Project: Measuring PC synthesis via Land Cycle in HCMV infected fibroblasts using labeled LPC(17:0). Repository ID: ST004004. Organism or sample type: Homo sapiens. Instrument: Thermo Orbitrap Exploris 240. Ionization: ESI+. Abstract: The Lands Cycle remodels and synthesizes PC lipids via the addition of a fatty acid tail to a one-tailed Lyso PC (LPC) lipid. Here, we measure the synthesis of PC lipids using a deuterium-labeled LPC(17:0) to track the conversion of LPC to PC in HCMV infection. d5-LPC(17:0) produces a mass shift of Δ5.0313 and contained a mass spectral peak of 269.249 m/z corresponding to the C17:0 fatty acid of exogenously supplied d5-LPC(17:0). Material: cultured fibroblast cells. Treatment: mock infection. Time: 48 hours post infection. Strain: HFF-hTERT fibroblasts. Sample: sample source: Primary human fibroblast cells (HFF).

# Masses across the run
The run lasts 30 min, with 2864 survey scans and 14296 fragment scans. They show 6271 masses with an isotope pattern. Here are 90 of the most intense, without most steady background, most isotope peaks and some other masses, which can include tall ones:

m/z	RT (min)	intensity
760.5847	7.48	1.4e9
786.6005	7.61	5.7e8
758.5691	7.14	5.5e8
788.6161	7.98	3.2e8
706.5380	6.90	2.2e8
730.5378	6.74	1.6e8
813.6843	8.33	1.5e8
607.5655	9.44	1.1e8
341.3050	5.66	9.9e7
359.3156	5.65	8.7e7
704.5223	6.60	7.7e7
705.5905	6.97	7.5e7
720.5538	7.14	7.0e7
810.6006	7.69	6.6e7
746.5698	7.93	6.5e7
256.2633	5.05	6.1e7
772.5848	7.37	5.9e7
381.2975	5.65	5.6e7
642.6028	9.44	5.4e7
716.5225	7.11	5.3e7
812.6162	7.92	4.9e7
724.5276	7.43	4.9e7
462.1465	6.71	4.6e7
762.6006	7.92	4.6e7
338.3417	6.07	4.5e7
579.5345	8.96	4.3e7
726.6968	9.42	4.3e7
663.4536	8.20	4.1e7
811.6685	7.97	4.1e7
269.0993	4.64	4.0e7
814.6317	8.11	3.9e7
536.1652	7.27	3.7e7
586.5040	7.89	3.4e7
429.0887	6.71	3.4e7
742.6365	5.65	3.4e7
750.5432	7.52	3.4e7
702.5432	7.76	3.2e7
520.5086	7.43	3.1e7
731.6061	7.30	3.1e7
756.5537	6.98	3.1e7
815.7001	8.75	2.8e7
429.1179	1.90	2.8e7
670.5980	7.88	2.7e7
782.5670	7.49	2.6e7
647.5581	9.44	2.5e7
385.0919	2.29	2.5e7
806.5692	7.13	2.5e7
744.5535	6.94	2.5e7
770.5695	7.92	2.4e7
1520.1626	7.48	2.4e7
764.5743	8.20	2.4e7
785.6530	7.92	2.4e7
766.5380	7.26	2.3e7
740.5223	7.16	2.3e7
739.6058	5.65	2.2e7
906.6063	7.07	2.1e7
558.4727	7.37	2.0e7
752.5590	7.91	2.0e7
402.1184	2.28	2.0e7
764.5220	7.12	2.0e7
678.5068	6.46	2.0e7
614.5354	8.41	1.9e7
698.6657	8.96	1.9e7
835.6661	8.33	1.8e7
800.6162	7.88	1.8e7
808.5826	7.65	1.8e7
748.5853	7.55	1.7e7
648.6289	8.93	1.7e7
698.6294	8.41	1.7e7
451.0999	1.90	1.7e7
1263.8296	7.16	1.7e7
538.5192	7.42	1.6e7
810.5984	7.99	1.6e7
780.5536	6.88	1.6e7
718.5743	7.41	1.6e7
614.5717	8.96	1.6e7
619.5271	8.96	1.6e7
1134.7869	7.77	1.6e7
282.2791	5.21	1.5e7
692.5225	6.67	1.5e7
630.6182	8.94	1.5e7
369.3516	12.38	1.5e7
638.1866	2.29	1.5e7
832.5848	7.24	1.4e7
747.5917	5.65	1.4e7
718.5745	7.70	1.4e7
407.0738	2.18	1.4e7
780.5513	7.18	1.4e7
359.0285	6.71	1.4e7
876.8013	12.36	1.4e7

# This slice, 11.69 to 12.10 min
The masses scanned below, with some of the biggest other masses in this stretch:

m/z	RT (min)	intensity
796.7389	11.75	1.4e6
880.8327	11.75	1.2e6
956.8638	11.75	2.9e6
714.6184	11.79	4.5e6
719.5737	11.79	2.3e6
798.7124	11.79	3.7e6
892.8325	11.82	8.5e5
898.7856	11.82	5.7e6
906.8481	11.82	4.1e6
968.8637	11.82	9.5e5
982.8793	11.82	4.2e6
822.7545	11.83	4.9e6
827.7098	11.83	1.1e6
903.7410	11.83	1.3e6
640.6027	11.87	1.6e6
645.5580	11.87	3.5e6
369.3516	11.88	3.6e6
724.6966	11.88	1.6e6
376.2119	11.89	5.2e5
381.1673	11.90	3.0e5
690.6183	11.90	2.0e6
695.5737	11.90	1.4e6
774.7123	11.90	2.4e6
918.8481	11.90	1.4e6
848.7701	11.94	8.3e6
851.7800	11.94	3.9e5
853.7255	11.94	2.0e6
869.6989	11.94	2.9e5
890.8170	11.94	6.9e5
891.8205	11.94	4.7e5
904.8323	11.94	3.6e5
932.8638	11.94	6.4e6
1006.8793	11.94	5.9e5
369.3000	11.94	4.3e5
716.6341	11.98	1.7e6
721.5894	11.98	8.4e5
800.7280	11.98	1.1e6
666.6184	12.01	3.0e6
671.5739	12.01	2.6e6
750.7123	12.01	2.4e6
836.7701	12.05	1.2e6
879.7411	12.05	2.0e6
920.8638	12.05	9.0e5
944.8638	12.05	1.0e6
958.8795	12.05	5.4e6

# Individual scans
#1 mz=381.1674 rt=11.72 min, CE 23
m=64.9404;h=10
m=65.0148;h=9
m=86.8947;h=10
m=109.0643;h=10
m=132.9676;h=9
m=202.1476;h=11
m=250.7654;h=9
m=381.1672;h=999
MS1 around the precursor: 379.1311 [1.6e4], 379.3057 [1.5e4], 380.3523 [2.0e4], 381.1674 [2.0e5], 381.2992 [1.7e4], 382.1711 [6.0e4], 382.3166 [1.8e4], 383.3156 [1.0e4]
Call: Ion formula probably C21H26NaO5+. Another ion of the same compound would help confirm this.

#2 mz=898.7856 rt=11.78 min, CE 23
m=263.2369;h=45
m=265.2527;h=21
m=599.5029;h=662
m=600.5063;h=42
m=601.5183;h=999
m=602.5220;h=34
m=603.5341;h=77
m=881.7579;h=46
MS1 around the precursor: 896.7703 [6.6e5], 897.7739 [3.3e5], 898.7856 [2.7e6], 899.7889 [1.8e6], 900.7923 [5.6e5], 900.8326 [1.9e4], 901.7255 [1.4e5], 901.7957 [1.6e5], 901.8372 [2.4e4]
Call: Lipid: TG 54:5 (C57H100O6, [M+NH4]+).
Peak assignments: 881.7579 = C57H101O6+ (NH3 lost); 603.5341 = C39H71O4+; 601.5183 = C39H69O4+; 599.5029 = C39H67O4+; 263.2369 = C18H31O+

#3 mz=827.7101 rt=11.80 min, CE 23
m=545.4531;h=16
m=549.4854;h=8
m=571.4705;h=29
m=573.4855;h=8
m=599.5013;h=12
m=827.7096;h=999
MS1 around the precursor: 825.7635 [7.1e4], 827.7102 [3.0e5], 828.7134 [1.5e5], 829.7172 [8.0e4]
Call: Ion formula probably C51H96NaO6+.
Peak assignments: 827.7096 = C51H96NaO6+ precursor; 599.5013 = C37H68NaO4+; 573.4855 = C35H66NaO4+; 571.4705 = C35H64NaO4+; 549.4854 = C33H66NaO4+; 545.4531 = C33H62NaO4+

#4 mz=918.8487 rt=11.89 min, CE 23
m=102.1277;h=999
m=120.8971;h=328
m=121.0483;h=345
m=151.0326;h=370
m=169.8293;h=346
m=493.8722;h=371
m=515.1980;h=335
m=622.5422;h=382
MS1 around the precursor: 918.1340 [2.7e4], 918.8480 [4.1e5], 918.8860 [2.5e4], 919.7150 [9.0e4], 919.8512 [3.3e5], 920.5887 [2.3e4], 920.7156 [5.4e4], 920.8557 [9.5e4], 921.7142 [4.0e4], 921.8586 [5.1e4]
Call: Ion formula C58H112NO6+; adduct and structure open.

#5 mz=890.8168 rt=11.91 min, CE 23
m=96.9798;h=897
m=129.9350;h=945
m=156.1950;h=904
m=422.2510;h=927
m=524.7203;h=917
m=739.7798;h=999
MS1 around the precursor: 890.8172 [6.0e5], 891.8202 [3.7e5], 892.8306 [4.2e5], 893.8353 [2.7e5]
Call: Ion formula probably C56H108NO6+.

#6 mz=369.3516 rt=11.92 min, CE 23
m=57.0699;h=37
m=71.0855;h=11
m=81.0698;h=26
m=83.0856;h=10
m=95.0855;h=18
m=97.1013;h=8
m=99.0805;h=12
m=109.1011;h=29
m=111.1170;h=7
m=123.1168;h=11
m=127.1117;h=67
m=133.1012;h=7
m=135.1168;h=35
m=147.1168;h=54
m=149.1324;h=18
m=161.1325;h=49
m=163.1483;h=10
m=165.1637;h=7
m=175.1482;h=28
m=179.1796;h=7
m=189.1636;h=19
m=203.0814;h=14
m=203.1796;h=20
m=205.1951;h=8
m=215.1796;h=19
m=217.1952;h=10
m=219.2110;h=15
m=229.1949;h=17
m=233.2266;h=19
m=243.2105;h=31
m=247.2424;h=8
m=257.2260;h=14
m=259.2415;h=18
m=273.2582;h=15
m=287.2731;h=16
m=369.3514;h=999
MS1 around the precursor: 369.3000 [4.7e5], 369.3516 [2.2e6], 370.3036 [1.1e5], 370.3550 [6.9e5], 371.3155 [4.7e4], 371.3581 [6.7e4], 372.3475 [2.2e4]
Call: Ion formula C27H45+; adduct and structure open. Estimated probability 1.00.
Peak assignments: 369.3514 = C27H45+ precursor; 287.2731 = C21H35+ (C6H10 lost); 273.2582 = C20H33+ (C7H12 lost); 259.2415 = C19H31+; 257.2260 = C19H29+; 247.2424 = C18H31+; 243.2105 = C18H27+; 233.2266 = C17H29+; 229.1949 = C17H25+; 219.2110 = C16H27+; 217.1952 = C16H25+; 215.1796 = C16H23+; 205.1951 = C15H25+; 203.1796 = C15H23+; 189.1636 = C14H21+; 179.1796 = C13H23+; 175.1482 = C13H19+; 165.1637 = C12H21+; 163.1483 = C12H19+; 161.1325 = C12H17+; 149.1324 = C11H17+; 147.1168 = C11H15+; 135.1168 = C10H15+; 133.1012 = C10H13+; 123.1168 = C9H15+; 111.1170 = C8H15+; 109.1011 = C8H13+; 97.1013 = C7H13+; 95.0855 = C7H11+; 83.0856 = C6H11+; 81.0698 = C6H9+; 71.0855 = C5H11+; 57.0699 = C4H9+

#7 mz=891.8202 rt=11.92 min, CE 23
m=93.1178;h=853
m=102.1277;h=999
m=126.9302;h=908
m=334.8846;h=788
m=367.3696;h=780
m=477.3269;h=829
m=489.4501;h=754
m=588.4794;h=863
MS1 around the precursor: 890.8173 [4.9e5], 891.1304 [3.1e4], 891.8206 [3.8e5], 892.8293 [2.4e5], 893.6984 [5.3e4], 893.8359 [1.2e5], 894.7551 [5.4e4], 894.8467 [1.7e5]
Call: Ion formula probably C56H108NO6+. What was isolated is the M+1 isotope of that ion.

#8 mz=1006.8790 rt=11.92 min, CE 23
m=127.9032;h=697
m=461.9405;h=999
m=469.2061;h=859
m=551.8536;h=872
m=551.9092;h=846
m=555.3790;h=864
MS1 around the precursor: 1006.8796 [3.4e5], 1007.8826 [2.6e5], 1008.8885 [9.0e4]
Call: Ion formula probably C65H116NO6+. Much of the strong signal is not assigned to this ion.

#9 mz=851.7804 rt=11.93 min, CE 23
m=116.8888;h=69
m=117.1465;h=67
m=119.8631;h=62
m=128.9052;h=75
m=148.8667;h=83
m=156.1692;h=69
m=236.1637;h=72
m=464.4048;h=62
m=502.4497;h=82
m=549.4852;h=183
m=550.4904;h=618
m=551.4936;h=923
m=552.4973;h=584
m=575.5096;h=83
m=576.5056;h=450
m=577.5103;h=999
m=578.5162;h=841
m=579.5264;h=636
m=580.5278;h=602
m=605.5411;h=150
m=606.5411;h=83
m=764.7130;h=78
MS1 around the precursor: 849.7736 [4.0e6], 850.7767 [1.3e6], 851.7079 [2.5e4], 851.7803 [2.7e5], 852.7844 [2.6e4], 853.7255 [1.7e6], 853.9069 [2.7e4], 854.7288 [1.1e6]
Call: Ion formula probably C52H103N2O6+. Another ion of the same compound would help confirm this.

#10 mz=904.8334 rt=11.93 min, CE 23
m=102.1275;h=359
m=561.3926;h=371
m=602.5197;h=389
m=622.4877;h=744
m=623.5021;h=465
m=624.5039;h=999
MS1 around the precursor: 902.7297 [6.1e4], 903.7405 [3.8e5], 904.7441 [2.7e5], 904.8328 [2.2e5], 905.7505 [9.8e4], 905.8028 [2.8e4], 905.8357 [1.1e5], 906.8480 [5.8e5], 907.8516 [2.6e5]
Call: Ion formula probably C57H110NO6+. A better scan would help confirm this. The spectrum may be mixed.

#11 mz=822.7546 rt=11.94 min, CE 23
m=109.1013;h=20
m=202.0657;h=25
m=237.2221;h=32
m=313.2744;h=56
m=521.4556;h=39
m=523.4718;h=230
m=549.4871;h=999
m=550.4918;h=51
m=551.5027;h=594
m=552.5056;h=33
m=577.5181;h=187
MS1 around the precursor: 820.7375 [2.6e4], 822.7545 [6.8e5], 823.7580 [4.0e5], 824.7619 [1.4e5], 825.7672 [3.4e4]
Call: Lipid: TG 48:1 (C51H96O6, [M+NH4]+).
Peak assignments: 577.5181 = C37H69O4+; 551.5027 = C35H67O4+; 549.4871 = C35H65O4+; 523.4718 = C33H63O4+; 313.2744 = C19H37O3+

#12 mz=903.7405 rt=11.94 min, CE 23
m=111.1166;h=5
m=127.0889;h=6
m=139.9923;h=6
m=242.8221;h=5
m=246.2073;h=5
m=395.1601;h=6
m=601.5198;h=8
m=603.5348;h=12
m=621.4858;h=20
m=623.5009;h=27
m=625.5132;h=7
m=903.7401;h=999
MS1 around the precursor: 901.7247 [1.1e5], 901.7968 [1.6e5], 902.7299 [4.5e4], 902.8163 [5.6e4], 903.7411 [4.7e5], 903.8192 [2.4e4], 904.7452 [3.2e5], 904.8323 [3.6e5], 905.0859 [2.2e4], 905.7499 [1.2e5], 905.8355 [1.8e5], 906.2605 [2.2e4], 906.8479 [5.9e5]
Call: Elutes with scan 2, and the two masses fit one molecule, C57H100O6, as [M+NH4]+ there and [M+Na]+ here. That would make the ion C57H100NaO6+.
Peak assignments: 903.7401 = C57H100NaO6+ precursor; 623.5009 = C39H68NaO4+; 603.5348 = C39H71O4+; 601.5198 = C39H69O4+; 111.1166 = C8H15+

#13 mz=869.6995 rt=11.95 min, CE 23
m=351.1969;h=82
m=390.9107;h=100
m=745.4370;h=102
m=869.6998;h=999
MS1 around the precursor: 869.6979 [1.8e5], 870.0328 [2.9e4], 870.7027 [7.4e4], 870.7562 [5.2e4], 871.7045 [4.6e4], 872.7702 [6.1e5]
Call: Ion formula C53H98KO6+; adduct and structure open. Another ion of the same compound would help confirm this.

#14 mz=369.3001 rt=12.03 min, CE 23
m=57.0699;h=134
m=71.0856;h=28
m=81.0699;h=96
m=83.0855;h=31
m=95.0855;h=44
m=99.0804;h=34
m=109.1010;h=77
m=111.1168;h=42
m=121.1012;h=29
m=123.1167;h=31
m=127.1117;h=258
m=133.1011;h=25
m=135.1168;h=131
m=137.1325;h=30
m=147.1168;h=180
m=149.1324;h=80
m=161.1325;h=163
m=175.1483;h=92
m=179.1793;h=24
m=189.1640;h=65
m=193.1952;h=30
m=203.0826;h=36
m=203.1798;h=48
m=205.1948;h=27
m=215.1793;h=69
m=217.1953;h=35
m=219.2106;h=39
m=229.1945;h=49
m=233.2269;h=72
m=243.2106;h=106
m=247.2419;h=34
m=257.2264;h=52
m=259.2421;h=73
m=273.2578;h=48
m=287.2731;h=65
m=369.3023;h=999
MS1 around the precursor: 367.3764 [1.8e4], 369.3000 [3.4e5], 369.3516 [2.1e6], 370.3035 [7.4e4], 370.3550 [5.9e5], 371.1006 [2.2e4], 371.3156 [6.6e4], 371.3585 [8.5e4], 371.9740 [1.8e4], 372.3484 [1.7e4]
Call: Ion formula probably C22H41O4+. The spectrum may be mixed.
Peak assignments: 369.3023 = C22H41O4+ precursor; 287.2731 = C21H35+; 273.2578 = C20H33+; 259.2421 = C19H31+; 257.2264 = C19H29+; 247.2419 = C18H31+; 233.2269 = C17H29+; 219.2106 = C16H27+; 205.1948 = C15H25+; 193.1952 = C14H25+; 189.1640 = C14H21+; 179.1793 = C13H23+; 175.1483 = C13H19+; 161.1325 = C12H17+; 149.1324 = C11H17+; 147.1168 = C11H15+; 137.1325 = C10H17+; 135.1168 = C10H15+; 133.1011 = C10H13+; 127.1117 = C8H15O+; 123.1167 = C9H15+; 121.1012 = C9H13+; 111.1168 = C8H15+; 109.1010 = C8H13+; 99.0804 = C6H11O+; 95.0855 = C7H11+; 83.0855 = C6H11+; 81.0699 = C6H9+; 71.0856 = C5H11+; 57.0699 = C4H9+

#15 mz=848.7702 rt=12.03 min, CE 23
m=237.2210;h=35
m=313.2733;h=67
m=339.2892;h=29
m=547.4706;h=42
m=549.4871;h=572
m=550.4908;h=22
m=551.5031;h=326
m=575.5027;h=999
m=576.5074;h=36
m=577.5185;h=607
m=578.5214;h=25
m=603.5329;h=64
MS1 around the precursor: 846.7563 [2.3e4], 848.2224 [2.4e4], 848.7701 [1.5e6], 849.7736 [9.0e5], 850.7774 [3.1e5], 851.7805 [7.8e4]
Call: Comes out with scan 13, and together they fit one molecule, C53H98O6, as [M+K]+ there and [M+NH4]+ here. [M+NH4]+ of TG 50:2, C53H98O6 (rule-based lipid annotation). Only the total of carbons and double bonds is known.
Peak assignments: 603.5329 = C39H71O4+; 577.5185 = C37H69O4+; 575.5027 = C37H67O4+; 551.5031 = C35H67O4+; 549.4871 = C35H65O4+; 547.4706 = C35H63O4+; 313.2733 = C19H37O3+

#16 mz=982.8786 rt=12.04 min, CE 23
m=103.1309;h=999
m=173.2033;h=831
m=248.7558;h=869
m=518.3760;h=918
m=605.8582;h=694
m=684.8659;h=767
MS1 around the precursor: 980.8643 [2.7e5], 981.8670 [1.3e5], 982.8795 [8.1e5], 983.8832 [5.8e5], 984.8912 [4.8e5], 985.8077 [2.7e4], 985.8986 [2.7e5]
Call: Ion formula probably C63H116NO6+.

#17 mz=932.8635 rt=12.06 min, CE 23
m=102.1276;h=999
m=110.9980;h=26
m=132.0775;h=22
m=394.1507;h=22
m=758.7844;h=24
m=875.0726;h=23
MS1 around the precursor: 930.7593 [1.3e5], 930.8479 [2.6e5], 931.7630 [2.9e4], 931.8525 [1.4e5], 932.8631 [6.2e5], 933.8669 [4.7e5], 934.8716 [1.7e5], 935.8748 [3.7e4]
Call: Ion formula probably C59H114NO6+. Estimated probability 0.74.

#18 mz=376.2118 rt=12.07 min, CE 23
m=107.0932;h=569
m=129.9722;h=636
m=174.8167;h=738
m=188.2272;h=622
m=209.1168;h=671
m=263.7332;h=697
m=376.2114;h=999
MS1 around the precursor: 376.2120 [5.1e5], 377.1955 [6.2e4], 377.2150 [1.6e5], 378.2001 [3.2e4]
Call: Ion formula probably C21H30NO5+. A better scan would help confirm this. Much of the strong signal is not assigned to this ion.

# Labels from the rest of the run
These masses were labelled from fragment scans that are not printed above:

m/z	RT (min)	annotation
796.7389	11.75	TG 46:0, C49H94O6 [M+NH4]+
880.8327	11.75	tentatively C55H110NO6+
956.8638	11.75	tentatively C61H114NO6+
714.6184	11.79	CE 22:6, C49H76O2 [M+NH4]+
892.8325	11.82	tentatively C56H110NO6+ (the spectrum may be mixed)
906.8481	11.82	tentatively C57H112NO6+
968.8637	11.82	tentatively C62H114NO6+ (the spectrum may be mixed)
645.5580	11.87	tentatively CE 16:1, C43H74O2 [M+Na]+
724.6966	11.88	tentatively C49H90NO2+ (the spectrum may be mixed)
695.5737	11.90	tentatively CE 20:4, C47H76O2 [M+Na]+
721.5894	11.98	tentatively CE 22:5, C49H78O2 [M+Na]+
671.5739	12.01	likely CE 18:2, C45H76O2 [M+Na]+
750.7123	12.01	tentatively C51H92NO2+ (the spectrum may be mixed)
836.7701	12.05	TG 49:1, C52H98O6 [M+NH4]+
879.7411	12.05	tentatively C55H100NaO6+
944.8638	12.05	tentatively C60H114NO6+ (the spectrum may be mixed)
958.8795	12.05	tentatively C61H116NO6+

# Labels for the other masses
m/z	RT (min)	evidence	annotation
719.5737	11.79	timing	probably [M+Na]+ of the molecule that gives 714.6184 (CE 22:6)
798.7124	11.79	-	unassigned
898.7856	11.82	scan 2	TG 54:5, C57H100O6 [M+NH4]+
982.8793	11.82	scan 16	tentatively C63H116NO6+
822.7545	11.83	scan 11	TG 48:1, C51H96O6 [M+NH4]+
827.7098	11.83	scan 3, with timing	probably [M+Na]+ of the molecule that gives 822.7545 (TG 48:1)
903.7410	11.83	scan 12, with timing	probably [M+Na]+ of the molecule that gives 898.7856 (TG 54:5)
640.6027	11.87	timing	probably [M+NH4]+ of the molecule that gives 645.5580 (tentatively CE 16:1)
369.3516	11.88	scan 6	C27H45+
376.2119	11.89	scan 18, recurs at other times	tentatively C21H30NO5+ (the spectrum may be mixed) (perhaps background, or a peak's tail)
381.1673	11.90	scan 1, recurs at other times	tentatively C21H26NaO5+ (perhaps background, or a peak's tail)
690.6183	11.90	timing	probably [M+NH4]+ of the molecule that gives 695.5737 (tentatively CE 20:4)
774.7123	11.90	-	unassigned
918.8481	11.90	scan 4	probably C58H112NO6+
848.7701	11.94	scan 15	TG 50:2, C53H98O6 [M+NH4]+
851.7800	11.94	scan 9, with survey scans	probably an isotope peak of 848.7701, and not the ion that its scan alone suggests
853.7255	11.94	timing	probably [M+Na]+ of the molecule that gives 848.7701 (TG 50:2)
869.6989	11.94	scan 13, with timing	probably [M+K]+ of the molecule that gives 848.7701 (TG 50:2)
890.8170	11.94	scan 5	tentatively C56H108NO6+
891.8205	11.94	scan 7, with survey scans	probably an isotope peak of 890.8170
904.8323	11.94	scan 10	tentatively C57H110NO6+ (the spectrum may be mixed)
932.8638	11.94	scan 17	tentatively C59H114NO6+
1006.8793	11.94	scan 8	tentatively C65H116NO6+ (the spectrum may be mixed)
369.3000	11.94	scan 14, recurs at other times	tentatively C22H41O4+ (the spectrum may be mixed) (perhaps background, or a peak's tail)
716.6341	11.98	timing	probably [M+NH4]+ of the molecule that gives 721.5894 (tentatively CE 22:5)
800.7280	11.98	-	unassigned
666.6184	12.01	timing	probably [M+NH4]+ of the molecule that gives 671.5739 (likely CE 18:2)
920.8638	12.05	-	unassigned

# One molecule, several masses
- At 11.79 min, 2 masses probably come from one molecule, CE 22:6 (C49H76O2): 714.6184 [M+NH4]+ and 719.5737 [M+Na]+.
- At 11.82 min, 2 masses probably come from one molecule, TG 54:5 (C57H100O6): 898.7856 [M+NH4]+ and 903.7410 [M+Na]+.
- At 11.83 min, 2 masses probably come from one molecule, TG 48:1 (C51H96O6): 822.7545 [M+NH4]+ and 827.7098 [M+Na]+.
- At 11.87 min, 2 masses probably come from one molecule, tentatively CE 16:1 (C43H74O2): 645.5580 [M+Na]+ and 640.6027 [M+NH4]+.
- At 11.90 min, 2 masses probably come from one molecule, tentatively CE 20:4 (C47H76O2): 695.5737 [M+Na]+ and 690.6183 [M+NH4]+.
- At 11.94 min, 3 masses probably come from one molecule, TG 50:2 (C53H98O6): 848.7701 [M+NH4]+, 853.7255 [M+Na]+ and 869.6989 [M+K]+.
- At 11.98 min, 2 masses probably come from one molecule, tentatively CE 22:5 (C49H78O2): 721.5894 [M+Na]+ and 716.6341 [M+NH4]+.
- At 12.01 min, 2 masses probably come from one molecule, likely CE 18:2 (C45H76O2): 671.5739 [M+Na]+ and 666.6184 [M+NH4]+.